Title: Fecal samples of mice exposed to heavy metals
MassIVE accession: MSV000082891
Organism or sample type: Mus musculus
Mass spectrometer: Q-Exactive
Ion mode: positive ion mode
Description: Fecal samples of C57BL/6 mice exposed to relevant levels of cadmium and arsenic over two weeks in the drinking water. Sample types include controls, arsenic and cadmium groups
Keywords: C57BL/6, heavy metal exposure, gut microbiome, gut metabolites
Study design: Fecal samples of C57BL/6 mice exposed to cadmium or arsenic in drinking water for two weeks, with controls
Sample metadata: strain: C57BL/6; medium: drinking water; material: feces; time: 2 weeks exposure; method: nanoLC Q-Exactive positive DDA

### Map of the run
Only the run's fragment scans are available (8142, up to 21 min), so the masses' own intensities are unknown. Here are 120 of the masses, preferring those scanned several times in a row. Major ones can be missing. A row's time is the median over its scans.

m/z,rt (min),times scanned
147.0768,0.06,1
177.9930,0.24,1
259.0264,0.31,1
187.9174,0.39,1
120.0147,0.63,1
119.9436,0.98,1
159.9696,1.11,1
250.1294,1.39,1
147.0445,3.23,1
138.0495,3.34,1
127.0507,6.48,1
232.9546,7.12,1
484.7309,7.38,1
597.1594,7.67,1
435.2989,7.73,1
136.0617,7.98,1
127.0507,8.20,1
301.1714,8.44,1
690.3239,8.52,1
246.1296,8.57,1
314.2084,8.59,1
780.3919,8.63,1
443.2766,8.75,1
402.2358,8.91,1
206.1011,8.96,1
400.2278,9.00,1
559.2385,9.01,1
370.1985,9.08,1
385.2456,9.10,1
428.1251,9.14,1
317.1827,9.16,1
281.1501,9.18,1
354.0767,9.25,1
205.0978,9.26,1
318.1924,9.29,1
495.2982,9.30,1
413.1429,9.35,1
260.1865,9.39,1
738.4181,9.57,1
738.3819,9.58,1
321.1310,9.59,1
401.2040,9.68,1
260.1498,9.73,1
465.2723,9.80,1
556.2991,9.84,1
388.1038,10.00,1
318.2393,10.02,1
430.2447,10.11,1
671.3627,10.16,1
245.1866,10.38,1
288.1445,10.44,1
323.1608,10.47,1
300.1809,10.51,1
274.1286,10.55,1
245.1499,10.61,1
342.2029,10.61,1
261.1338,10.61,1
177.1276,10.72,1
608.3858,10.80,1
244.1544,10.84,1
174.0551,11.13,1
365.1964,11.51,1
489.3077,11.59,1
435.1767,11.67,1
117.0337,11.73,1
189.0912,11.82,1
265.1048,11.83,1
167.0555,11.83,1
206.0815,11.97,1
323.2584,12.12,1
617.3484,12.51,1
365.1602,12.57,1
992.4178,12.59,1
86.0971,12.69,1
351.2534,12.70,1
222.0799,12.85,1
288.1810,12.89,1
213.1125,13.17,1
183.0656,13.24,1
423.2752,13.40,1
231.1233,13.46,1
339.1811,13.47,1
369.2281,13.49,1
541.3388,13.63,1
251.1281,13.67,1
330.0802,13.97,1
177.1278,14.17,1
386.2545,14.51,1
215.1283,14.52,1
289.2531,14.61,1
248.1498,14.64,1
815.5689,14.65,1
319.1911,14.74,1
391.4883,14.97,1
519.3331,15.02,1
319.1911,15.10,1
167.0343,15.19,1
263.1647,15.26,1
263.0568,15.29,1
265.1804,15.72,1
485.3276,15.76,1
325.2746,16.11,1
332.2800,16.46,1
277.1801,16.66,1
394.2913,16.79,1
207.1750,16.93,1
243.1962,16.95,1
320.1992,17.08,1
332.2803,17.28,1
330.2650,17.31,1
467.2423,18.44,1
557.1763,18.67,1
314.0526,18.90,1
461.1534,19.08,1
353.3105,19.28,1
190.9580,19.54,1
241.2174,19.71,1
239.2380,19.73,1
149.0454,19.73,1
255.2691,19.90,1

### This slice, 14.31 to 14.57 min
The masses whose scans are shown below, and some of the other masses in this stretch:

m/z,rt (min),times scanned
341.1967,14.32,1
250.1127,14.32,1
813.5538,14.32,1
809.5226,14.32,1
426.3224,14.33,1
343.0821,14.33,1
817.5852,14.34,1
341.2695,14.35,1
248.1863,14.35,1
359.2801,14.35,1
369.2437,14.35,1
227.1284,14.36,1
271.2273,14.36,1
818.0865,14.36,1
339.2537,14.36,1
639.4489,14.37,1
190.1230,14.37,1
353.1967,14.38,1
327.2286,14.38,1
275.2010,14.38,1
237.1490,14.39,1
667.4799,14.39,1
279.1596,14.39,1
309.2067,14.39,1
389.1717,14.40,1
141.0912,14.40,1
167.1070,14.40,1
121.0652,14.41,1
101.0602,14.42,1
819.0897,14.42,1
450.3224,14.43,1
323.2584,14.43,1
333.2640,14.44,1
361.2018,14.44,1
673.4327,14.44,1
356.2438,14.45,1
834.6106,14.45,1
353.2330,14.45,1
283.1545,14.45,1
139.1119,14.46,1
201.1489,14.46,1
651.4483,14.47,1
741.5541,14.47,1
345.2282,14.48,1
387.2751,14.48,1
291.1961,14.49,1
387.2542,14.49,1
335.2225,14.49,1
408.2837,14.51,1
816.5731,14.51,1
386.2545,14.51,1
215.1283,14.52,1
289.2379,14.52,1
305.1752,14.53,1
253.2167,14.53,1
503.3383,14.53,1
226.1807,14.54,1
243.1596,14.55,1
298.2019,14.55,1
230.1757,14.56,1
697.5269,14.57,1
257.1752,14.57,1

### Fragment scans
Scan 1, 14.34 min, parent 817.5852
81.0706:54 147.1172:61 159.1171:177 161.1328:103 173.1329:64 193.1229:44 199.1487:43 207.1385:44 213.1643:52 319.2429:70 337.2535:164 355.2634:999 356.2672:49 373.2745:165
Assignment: Ion formula C48H81O10+; adduct and structure open.
Peak assignments:
m/z 373.2745 C24H37O3+
m/z 355.2634 C24H35O2+
m/z 337.2535 C24H33O+
m/z 319.2429 C24H31+
m/z 213.1643 C16H21+
m/z 207.1385 C13H19O2+
m/z 199.1487 C15H19+
m/z 193.1229 C12H17O2+
m/z 173.1329 C13H17+
m/z 161.1328 C12H17+
m/z 159.1171 C12H15+
m/z 147.1172 C11H15+
m/z 81.0706 C6H9+

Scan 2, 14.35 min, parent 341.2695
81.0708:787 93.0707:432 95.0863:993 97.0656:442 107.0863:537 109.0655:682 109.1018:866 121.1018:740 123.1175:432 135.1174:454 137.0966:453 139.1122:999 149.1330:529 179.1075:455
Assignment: Ion C20H37O4+, likely [M+H]+ of C20H36O4; structure open.
Candidates for C20H36O4 [M+H]+, with the chance of each:
CC1CC(C)(C)CC(C)C12OOC1(OO2)C(C)CC(C)(C)CC1C, p=5%
CCCCC(CC)CC=CC1(CC)CC(CC)C(CC(=O)O)OO1, p=5%
CCC(C)C(O)C(C)C(=O)C(C)CC(C)CC(C)C1OC(=O)C1C, p=3%
not listed, p=87%
Peak assignments:
m/z 179.1075 C11H15O2+
m/z 149.1330 C11H17+
m/z 139.1122 C9H15O+
m/z 137.0966 C9H13O+
m/z 135.1174 C10H15+
m/z 123.1175 C9H15+
m/z 121.1018 C9H13+
m/z 109.1018 C8H13+
m/z 109.0655 C7H9O+
m/z 107.0863 C8H11+
m/z 97.0656 C6H9O+
m/z 95.0863 C7H11+
m/z 93.0707 C7H9+
m/z 81.0708 C6H9+

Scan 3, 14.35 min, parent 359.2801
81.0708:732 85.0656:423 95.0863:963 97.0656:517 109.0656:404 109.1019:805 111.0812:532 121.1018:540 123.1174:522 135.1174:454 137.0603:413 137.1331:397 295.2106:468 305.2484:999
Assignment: Ion C20H39O5+, likely [M+H]+ of C20H38O5; structure open.
Peak assignments:
m/z 305.2484 C20H33O2+ (3 H2O lost)
m/z 137.1331 C10H17+
m/z 137.0603 C8H9O2+
m/z 135.1174 C10H15+
m/z 123.1174 C9H15+
m/z 121.1018 C9H13+
m/z 111.0812 C7H11O+
m/z 109.1019 C8H13+
m/z 109.0656 C7H9O+
m/z 97.0656 C6H9O+
m/z 95.0863 C7H11+
m/z 85.0656 C5H9O+
m/z 81.0708 C6H9+

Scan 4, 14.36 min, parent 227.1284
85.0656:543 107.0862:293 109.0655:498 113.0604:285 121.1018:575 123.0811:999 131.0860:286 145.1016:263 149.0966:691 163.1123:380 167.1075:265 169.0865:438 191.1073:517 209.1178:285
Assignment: Ion formula C12H19O4+; adduct and structure open.
Peak assignments:
m/z 209.1178 C12H17O3+ (H2O lost)
m/z 191.1073 C12H15O2+ (2 H2O lost)
m/z 169.0865 C9H13O3+ (C3H6O lost)
m/z 167.1075 C10H15O2+ (C2H4O2 lost)
m/z 163.1123 C11H15O+ (CH2O2 + H2O lost)
m/z 149.0966 C10H13O+ (C2H6O3 lost)
m/z 145.1016 C11H13+
m/z 131.0860 C10H11+
m/z 123.0811 C8H11O+
m/z 121.1018 C9H13+
m/z 113.0604 C6H9O2+
m/z 109.0655 C7H9O+
m/z 107.0862 C8H11+
m/z 85.0656 C5H9O+

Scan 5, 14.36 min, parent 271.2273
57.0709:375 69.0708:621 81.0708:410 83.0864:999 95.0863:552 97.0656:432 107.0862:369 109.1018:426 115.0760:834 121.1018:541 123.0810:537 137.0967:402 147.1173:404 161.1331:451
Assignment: Ion C16H31O3+, likely [M+H]+ of C16H30O3; structure open.
Peak assignments:
m/z 147.1173 C11H15+
m/z 137.0967 C9H13O+
m/z 123.0810 C8H11O+
m/z 121.1018 C9H13+
m/z 115.0760 C6H11O2+
m/z 109.1018 C8H13+
m/z 107.0862 C8H11+
m/z 97.0656 C6H9O+
m/z 95.0863 C7H11+
m/z 83.0864 C6H11+
m/z 81.0708 C6H9+
m/z 69.0708 C5H9+
m/z 57.0709 C4H9+

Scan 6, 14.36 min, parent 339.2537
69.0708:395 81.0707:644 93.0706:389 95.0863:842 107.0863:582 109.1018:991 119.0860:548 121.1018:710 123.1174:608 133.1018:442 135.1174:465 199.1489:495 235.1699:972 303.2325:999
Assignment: Ion formula C20H35O4+; adduct and structure open.
Peak assignments:
m/z 303.2325 C20H31O2+ (2 H2O lost)
m/z 235.1699 C15H23O2+
m/z 135.1174 C10H15+
m/z 133.1018 C10H13+
m/z 123.1174 C9H15+
m/z 121.1018 C9H13+
m/z 119.0860 C9H11+
m/z 109.1018 C8H13+
m/z 107.0863 C8H11+
m/z 95.0863 C7H11+
m/z 93.0706 C7H9+
m/z 81.0707 C6H9+
m/z 69.0708 C5H9+

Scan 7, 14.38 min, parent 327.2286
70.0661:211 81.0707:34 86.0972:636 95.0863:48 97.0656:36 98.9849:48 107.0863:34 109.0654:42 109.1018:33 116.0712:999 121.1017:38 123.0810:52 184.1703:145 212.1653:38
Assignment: Ion C17H31N2O4+, likely [M+H]+ of C17H30N2O4; structure open. Likely class: Carboxylic acids and derivatives.
Peak assignments:
m/z 184.1703 C11H22NO+
m/z 123.0810 C8H11O+
m/z 116.0712 C5H10NO2+
m/z 109.0654 C7H9O+
m/z 95.0863 C7H11+
m/z 86.0972 C5H12N+
m/z 70.0661 C4H8N+

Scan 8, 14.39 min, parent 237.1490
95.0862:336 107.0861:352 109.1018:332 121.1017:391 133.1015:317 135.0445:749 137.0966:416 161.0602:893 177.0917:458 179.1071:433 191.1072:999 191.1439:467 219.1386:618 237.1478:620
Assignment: Ion C14H21O3+, likely [M+H]+ of C14H20O3; structure open.
Peak assignments:
m/z 237.1478 precursor
m/z 219.1386 C14H19O2+ (H2O lost)
m/z 191.1439 C13H19O+ (CH2O2 lost)
m/z 191.1072 C12H15O2+ (C2H6O lost)
m/z 179.1071 C11H15O2+ (C3H6O lost)
m/z 177.0917 C11H13O2+ (C3H8O lost)
m/z 137.0966 C9H13O+
m/z 135.0445 C8H7O2+
m/z 133.1015 C10H13+
m/z 121.1017 C9H13+
m/z 109.1018 C8H13+
m/z 107.0861 C8H11+
m/z 95.0862 C7H11+

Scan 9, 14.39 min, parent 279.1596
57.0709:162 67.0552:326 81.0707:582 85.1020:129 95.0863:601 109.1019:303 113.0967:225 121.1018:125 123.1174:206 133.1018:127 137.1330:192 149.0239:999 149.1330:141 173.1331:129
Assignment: Ion C16H23O4+, likely [M+H]+ of C16H22O4; structure open.
Peak assignments:
m/z 173.1331 C13H17+
m/z 149.1330 C11H17+
m/z 149.0239 C8H5O3+
m/z 137.1330 C10H17+
m/z 133.1018 C10H13+
m/z 123.1174 C9H15+
m/z 121.1018 C9H13+
m/z 113.0967 C7H13O+
m/z 109.1019 C8H13+
m/z 95.0863 C7H11+
m/z 85.1020 C6H13+
m/z 81.0707 C6H9+
m/z 67.0552 C5H7+
m/z 57.0709 C4H9+

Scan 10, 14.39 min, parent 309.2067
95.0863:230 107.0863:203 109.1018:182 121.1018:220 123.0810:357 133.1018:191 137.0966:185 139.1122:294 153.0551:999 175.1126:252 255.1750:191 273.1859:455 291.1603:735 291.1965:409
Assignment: Ion formula C18H29O4+; adduct and structure open.
Peak assignments:
m/z 291.1965 C18H27O3+ (H2O lost)
m/z 273.1859 C18H25O2+ (2 H2O lost)
m/z 255.1750 C18H23O+ (3 H2O lost)
m/z 175.1126 C12H15O+
m/z 153.0551 C8H9O3+
m/z 139.1122 C9H15O+
m/z 137.0966 C9H13O+
m/z 133.1018 C10H13+
m/z 123.0810 C8H11O+
m/z 121.1018 C9H13+
m/z 109.1018 C8H13+
m/z 107.0863 C8H11+
m/z 95.0863 C7H11+

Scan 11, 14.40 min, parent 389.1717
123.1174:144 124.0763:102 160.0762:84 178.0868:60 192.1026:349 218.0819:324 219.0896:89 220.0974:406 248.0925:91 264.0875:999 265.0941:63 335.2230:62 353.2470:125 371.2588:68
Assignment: Ion C20H25N2O6+, likely [M+H]+ of C20H24N2O6; structure open.
Peak assignments:
m/z 264.0875 C13H14NO5+
m/z 248.0925 C13H14NO4+
m/z 220.0974 C12H14NO3+
m/z 218.0819 C12H12NO3+
m/z 192.1026 C11H14NO2+
m/z 178.0868 C10H12NO2+
m/z 160.0762 C10H10NO+
m/z 124.0763 C7H10NO+
m/z 123.1174 C9H15+

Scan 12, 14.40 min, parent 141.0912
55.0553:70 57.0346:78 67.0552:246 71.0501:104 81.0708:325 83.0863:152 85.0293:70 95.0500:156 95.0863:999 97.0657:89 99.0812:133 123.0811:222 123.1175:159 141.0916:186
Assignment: Ion C8H13O2+, likely [M+H]+ of C8H12O2; structure open.
Peak assignments:
m/z 141.0916 precursor
m/z 123.0811 C8H11O+ (H2O lost)
m/z 99.0812 C6H11O+ (C2H2O lost)
m/z 97.0657 C6H9O+ (C2H4O lost)
m/z 95.0863 C7H11+ (CH2O2 lost)
m/z 95.0500 C6H7O+ (C2H6O lost)
m/z 85.0293 C4H5O2+ (C4H8 lost)
m/z 83.0863 C6H11+ (C2H2O2 lost)
m/z 81.0708 C6H9+ (C2H4O2 lost)
m/z 71.0501 C4H7O+ (C4H6O lost)
m/z 67.0552 C5H7+ (C3H6O2 lost)
m/z 57.0346 C3H5O+ (C5H8O lost)
m/z 55.0553 C4H7+ (C4H6O2 lost)

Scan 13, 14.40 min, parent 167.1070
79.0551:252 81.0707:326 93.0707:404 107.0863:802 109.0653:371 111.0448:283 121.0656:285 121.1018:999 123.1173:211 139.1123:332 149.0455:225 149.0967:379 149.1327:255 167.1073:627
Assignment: Ion formula C10H15O2+; adduct and structure open.
Peak assignments:
m/z 167.1073 precursor
m/z 149.0967 C10H13O+ (H2O lost)
m/z 139.1123 C9H15O+ (CO lost)
m/z 123.1173 C9H15+ (CO2 lost)
m/z 121.1018 C9H13+ (CH2O2 lost)
m/z 121.0656 C8H9O+ (C2H6O lost)
m/z 111.0448 C6H7O2+ (C4H8 lost)
m/z 109.0653 C7H9O+ (C3H6O lost)
m/z 107.0863 C8H11+ (C2H4O2 lost)
m/z 93.0707 C7H9+ (C3H6O2 lost)
m/z 81.0707 C6H9+ (C4H6O2 lost)
m/z 79.0551 C6H7+ (C4H8O2 lost)

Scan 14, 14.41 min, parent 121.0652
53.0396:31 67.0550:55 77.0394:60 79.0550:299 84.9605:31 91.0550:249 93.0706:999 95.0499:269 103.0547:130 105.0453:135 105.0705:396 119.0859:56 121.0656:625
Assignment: Ion formula C8H9O+; adduct and structure open.
Peak assignments:
m/z 121.0656 precursor
m/z 103.0547 C8H7+ (H2O lost)
m/z 95.0499 C6H7O+ (C2H2 lost)
m/z 93.0706 C7H9+ (CO lost)
m/z 91.0550 C7H7+ (CH2O lost)
m/z 79.0550 C6H7+ (C2H2O lost)
m/z 77.0394 C6H5+ (C2H4O lost)
m/z 67.0550 C5H7+ (C3H2O lost)

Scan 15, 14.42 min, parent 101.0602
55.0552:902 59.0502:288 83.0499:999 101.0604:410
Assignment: Ion formula C5H9O2+; adduct and structure open. Likely class: Lactones.
Peak assignments:
m/z 101.0604 precursor
m/z 83.0499 C5H7O+ (H2O lost)
m/z 59.0502 C3H7O+ (C2H2O lost)
m/z 55.0552 C4H7+ (CH2O2 lost)

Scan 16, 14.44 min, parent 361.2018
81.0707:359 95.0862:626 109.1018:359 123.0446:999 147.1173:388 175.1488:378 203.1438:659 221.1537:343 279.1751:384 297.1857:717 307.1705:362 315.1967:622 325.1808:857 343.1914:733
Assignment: Ion formula C21H29O5+; adduct and structure open. Likely class: Prenol lipids.
Peak assignments:
m/z 343.1914 C21H27O4+ (H2O lost)
m/z 325.1808 C21H25O3+ (2 H2O lost)
m/z 315.1967 C20H27O3+ (CH2O2 lost)
m/z 307.1705 C21H23O2+ (3 H2O lost)
m/z 297.1857 C20H25O2+ (CH2O2 + H2O lost)
m/z 279.1751 C20H23O+
m/z 203.1438 C14H19O+
m/z 175.1488 C13H19+
m/z 147.1173 C11H15+
m/z 123.0446 C7H7O2+
m/z 109.1018 C8H13+
m/z 95.0862 C7H11+
m/z 81.0707 C6H9+

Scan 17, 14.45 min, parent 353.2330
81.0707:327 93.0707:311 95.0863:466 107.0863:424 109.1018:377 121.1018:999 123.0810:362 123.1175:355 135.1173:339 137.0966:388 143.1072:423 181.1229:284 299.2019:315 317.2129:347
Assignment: Ion C20H33O5+, likely [M+H]+ of C20H32O5; structure open.
Peak assignments:
m/z 317.2129 C20H29O3+ (2 H2O lost)
m/z 299.2019 C20H27O2+ (3 H2O lost)
m/z 181.1229 C11H17O2+
m/z 143.1072 C8H15O2+
m/z 137.0966 C9H13O+
m/z 135.1173 C10H15+
m/z 123.1175 C9H15+
m/z 123.0810 C8H11O+
m/z 121.1018 C9H13+
m/z 109.1018 C8H13+
m/z 107.0863 C8H11+
m/z 95.0863 C7H11+
m/z 93.0707 C7H9+
m/z 81.0707 C6H9+

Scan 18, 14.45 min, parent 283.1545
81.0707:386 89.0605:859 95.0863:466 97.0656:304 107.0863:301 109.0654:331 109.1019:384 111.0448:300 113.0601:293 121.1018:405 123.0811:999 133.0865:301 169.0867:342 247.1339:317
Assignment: Ion formula C15H23O5+; adduct and structure open.
Peak assignments:
m/z 247.1339 C15H19O3+ (2 H2O lost)
m/z 169.0867 C9H13O3+
m/z 133.0865 C6H13O3+
m/z 123.0811 C8H11O+
m/z 121.1018 C9H13+
m/z 113.0601 C6H9O2+
m/z 111.0448 C6H7O2+
m/z 109.1019 C8H13+
m/z 109.0654 C7H9O+
m/z 107.0863 C8H11+
m/z 97.0656 C6H9O+
m/z 95.0863 C7H11+
m/z 89.0605 C4H9O2+
m/z 81.0707 C6H9+

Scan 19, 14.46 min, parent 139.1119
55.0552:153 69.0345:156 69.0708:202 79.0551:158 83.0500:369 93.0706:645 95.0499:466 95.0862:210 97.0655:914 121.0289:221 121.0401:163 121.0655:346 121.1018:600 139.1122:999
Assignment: Ion formula C9H15O+; adduct and structure open.
Peak assignments:
m/z 139.1122 precursor
m/z 121.1018 C9H13+ (H2O lost)
m/z 97.0655 C6H9O+ (C3H6 lost)
m/z 95.0862 C7H11+ (C2H4O lost)
m/z 95.0499 C6H7O+ (C3H8 lost)
m/z 93.0706 C7H9+ (C2H6O lost)
m/z 83.0500 C5H7O+ (C4H8 lost)
m/z 79.0551 C6H7+ (C3H8O lost)
m/z 69.0708 C5H9+ (C4H6O lost)
m/z 69.0345 C4H5O+ (C5H10 lost)
m/z 55.0552 C4H7+ (C5H8O lost)

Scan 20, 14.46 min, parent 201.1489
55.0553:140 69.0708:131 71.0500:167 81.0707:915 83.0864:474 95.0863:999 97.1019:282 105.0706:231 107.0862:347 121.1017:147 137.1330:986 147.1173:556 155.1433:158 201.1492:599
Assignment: Ion C11H21O3+, likely [M+H]+ of C11H20O3; structure open.
Candidates for C11H20O3 [M+H]+, with the chance of each:
9-acetyl pelargonic acid, CC(=O)CCCCCCCCC(=O)O, p=27%
not listed, p=73%
Peak assignments:
m/z 201.1492 precursor
m/z 155.1433 C10H19O+ (CH2O2 lost)
m/z 147.1173 C11H15+ (3 H2O lost)
m/z 137.1330 C10H17+ (CH2O2 + H2O lost)
m/z 121.1017 C9H13+
m/z 107.0862 C8H11+
m/z 105.0706 C8H9+
m/z 97.1019 C7H13+
m/z 95.0863 C7H11+
m/z 83.0864 C6H11+
m/z 81.0707 C6H9+
m/z 71.0500 C4H7O+
m/z 69.0708 C5H9+
m/z 55.0553 C4H7+

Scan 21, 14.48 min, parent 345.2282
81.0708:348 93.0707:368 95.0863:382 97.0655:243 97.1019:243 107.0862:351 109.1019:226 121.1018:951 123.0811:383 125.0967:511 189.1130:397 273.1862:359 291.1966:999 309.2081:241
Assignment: Ion C18H33O6+, likely [M+H]+ of C18H32O6; structure open.
Peak assignments:
m/z 309.2081 C18H29O4+ (2 H2O lost)
m/z 291.1966 C18H27O3+ (3 H2O lost)
m/z 273.1862 C18H25O2+
m/z 189.1130 C9H17O4+
m/z 125.0967 C8H13O+
m/z 123.0811 C8H11O+
m/z 121.1018 C9H13+
m/z 109.1019 C8H13+
m/z 107.0862 C8H11+
m/z 97.1019 C7H13+
m/z 97.0655 C6H9O+
m/z 95.0863 C7H11+
m/z 93.0707 C7H9+
m/z 81.0708 C6H9+

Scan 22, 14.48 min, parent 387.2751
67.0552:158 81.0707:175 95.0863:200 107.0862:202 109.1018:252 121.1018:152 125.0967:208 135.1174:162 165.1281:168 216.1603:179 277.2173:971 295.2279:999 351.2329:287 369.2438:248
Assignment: Ion C21H39O6+, likely [M+H]+ of C21H38O6; structure open.
Peak assignments:
m/z 295.2279 C18H31O3+ (C3H8O3 lost)
m/z 277.2173 C18H29O2+
m/z 165.1281 C11H17O+
m/z 135.1174 C10H15+
m/z 125.0967 C8H13O+
m/z 121.1018 C9H13+
m/z 109.1018 C8H13+
m/z 107.0862 C8H11+
m/z 95.0863 C7H11+
m/z 81.0707 C6H9+
m/z 67.0552 C5H7+

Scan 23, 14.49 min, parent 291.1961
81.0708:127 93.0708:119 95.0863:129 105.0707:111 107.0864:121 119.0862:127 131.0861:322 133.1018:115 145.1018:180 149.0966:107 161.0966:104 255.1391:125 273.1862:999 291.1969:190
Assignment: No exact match. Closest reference: FA 18:2;O3 ([M+H-2H2O]+ 293.2111), shifted by -2.0157 (-H2). That gives C18H27O3+. The formula is firmer than the structure.
Peak assignments:
m/z 291.1969 precursor
m/z 273.1862 C18H25O2+ (H2O lost)
m/z 161.0966 C11H13O+
m/z 149.0966 C10H13O+
m/z 145.1018 C11H13+
m/z 133.1018 C10H13+
m/z 131.0861 C10H11+
m/z 119.0862 C9H11+
m/z 107.0864 C8H11+
m/z 105.0707 C8H9+
m/z 95.0863 C7H11+
m/z 93.0708 C7H9+
m/z 81.0708 C6H9+

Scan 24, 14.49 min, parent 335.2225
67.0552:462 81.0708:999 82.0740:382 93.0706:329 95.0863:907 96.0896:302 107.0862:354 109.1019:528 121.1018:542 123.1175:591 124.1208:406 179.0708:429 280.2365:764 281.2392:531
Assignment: Ion C20H31O4+, likely [M+H]+ of C20H30O4; structure open.
Peak assignments:
m/z 179.0708 C10H11O3+
m/z 123.1175 C9H15+
m/z 121.1018 C9H13+
m/z 109.1019 C8H13+
m/z 107.0862 C8H11+
m/z 95.0863 C7H11+
m/z 93.0706 C7H9+
m/z 81.0708 C6H9+
m/z 67.0552 C5H7+

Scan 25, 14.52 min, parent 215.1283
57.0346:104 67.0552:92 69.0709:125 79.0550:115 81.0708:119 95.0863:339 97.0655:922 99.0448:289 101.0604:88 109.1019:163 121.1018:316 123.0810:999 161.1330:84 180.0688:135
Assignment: Ion C11H19O4+, likely [M+H]+ of C11H18O4; structure open.
Peak assignments:
m/z 123.0810 C8H11O+ (C3H8O3 lost)
m/z 121.1018 C9H13+ (C2H6O4 lost)
m/z 109.1019 C8H13+
m/z 101.0604 C5H9O2+
m/z 99.0448 C5H7O2+
m/z 97.0655 C6H9O+
m/z 95.0863 C7H11+
m/z 81.0708 C6H9+
m/z 79.0550 C6H7+
m/z 69.0709 C5H9+
m/z 67.0552 C5H7+
m/z 57.0346 C3H5O+

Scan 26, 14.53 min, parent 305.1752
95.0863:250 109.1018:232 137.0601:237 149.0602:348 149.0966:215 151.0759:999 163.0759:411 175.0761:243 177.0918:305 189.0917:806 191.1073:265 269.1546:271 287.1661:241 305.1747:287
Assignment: Ion formula C18H25O4+; adduct and structure open.
Peak assignments:
m/z 305.1747 precursor
m/z 287.1661 C18H23O3+ (H2O lost)
m/z 269.1546 C18H21O2+ (2 H2O lost)
m/z 191.1073 C12H15O2+
m/z 189.0917 C12H13O2+
m/z 177.0918 C11H13O2+
m/z 175.0761 C11H11O2+
m/z 163.0759 C10H11O2+
m/z 151.0759 C9H11O2+
m/z 149.0966 C10H13O+
m/z 149.0602 C9H9O2+
m/z 137.0601 C8H9O2+
m/z 109.1018 C8H13+
m/z 95.0863 C7H11+

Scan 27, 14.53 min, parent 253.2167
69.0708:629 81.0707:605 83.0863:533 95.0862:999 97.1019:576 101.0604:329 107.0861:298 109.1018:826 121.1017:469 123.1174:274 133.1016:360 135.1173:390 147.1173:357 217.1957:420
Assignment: Ion formula C16H29O2+; adduct and structure open.
Peak assignments:
m/z 217.1957 C16H25+ (2 H2O lost)
m/z 135.1173 C10H15+
m/z 133.1016 C10H13+
m/z 123.1174 C9H15+
m/z 121.1017 C9H13+
m/z 109.1018 C8H13+
m/z 107.0861 C8H11+
m/z 101.0604 C5H9O2+
m/z 97.1019 C7H13+
m/z 95.0862 C7H11+
m/z 83.0863 C6H11+
m/z 81.0707 C6H9+
m/z 69.0708 C5H9+

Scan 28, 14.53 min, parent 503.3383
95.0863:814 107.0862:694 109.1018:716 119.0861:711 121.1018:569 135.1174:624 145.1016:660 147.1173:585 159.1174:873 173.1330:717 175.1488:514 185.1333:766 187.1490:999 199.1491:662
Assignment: Formula C30H46O6, ion [M+H]+. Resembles ilexgeninA (CC1CCC2(C(=O)O)CCC3(C)C(=CCC4C5(C)CCC(O)C(C)(C(=O)O)C5CCC43C)C2C1(C)O) but not peak for peak; possibly an isomer.
Peak assignments:
m/z 199.1491 C15H19+
m/z 187.1490 C14H19+
m/z 185.1333 C14H17+
m/z 175.1488 C13H19+
m/z 173.1330 C13H17+
m/z 159.1174 C12H15+
m/z 147.1173 C11H15+
m/z 145.1016 C11H13+
m/z 135.1174 C10H15+
m/z 121.1018 C9H13+
m/z 119.0861 C9H11+
m/z 109.1018 C8H13+
m/z 107.0862 C8H11+
m/z 95.0863 C7H11+

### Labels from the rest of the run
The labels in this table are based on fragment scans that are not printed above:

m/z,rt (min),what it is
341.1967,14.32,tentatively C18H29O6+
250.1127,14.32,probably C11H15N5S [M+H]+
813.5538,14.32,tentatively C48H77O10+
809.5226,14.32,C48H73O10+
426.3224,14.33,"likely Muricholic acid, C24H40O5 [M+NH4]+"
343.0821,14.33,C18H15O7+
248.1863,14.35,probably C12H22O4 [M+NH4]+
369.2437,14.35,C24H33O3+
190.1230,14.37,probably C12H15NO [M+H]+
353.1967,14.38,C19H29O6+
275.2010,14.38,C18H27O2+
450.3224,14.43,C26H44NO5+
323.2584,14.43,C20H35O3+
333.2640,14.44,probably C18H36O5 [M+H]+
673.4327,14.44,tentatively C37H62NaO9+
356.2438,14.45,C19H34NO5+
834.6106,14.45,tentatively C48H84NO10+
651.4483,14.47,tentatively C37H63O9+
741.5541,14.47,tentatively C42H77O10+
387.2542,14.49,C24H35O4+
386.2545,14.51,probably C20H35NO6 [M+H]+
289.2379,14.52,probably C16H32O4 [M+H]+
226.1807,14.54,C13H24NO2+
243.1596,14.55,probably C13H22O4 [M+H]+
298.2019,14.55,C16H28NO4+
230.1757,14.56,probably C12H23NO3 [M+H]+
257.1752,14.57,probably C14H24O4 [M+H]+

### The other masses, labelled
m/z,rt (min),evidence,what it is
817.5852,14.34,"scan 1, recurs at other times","C48H81O10+ (perhaps background, or a peak's tail)"
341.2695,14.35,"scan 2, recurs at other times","probably C20H36O4 [M+H]+ (perhaps background, or a peak's tail)"
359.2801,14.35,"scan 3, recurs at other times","probably C20H38O5 [M+H]+ (perhaps background, or a peak's tail)"
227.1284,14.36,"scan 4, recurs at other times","C12H19O4+ (perhaps background, or a peak's tail)"
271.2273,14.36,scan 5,probably C16H30O3 [M+H]+
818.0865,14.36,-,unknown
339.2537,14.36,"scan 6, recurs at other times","C20H35O4+ (perhaps background, or a peak's tail)"
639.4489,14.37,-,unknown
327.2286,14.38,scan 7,probably C17H30N2O4 [M+H]+
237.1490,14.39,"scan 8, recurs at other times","probably C14H20O3 [M+H]+ (perhaps background, or a peak's tail)"
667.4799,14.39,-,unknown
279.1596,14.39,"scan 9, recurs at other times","probably C16H22O4 [M+H]+ (perhaps background, or a peak's tail)"
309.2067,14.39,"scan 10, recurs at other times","C18H29O4+ (perhaps background, or a peak's tail)"
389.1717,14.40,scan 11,probably C20H24N2O6 [M+H]+
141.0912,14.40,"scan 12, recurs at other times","probably C8H12O2 [M+H]+ (perhaps background, or a peak's tail)"
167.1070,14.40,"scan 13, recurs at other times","C10H15O2+ (perhaps background, or a peak's tail)"
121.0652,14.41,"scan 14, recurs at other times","C8H9O+ (perhaps background, or a peak's tail)"
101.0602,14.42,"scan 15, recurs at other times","C5H9O2+ (perhaps background, or a peak's tail)"
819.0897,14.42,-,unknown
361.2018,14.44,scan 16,C21H29O5+
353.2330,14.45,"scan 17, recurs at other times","probably C20H32O5 [M+H]+ (perhaps background, or a peak's tail)"
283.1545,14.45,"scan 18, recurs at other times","C15H23O5+ (perhaps background, or a peak's tail)"
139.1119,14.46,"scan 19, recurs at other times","C9H15O+ (perhaps background, or a peak's tail)"
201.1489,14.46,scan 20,probably C11H20O3 [M+H]+
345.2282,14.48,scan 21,probably C18H32O6 [M+H]+
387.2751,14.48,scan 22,probably C21H38O6 [M+H]+
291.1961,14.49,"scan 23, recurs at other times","C18H27O3+ (perhaps background, or a peak's tail)"
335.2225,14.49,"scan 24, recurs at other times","probably C20H30O4 [M+H]+ (perhaps background, or a peak's tail)"
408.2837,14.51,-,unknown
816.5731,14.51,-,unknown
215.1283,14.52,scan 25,probably C11H18O4 [M+H]+
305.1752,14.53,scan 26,C18H25O4+
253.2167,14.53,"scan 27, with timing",probably [M+H-2H2O]+ of the molecule that gives 289.2379 (C16H32O4)
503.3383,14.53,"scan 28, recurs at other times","tentatively ilexgeninA or an isomer, C30H46O6 [M+H]+ (perhaps background, or a peak's tail)"
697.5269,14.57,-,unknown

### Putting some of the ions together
- At 14.52 min, 2 masses probably come from one molecule, C16H32O4: 289.2379 [M+H]+ and 253.2167 [M+H-2H2O]+.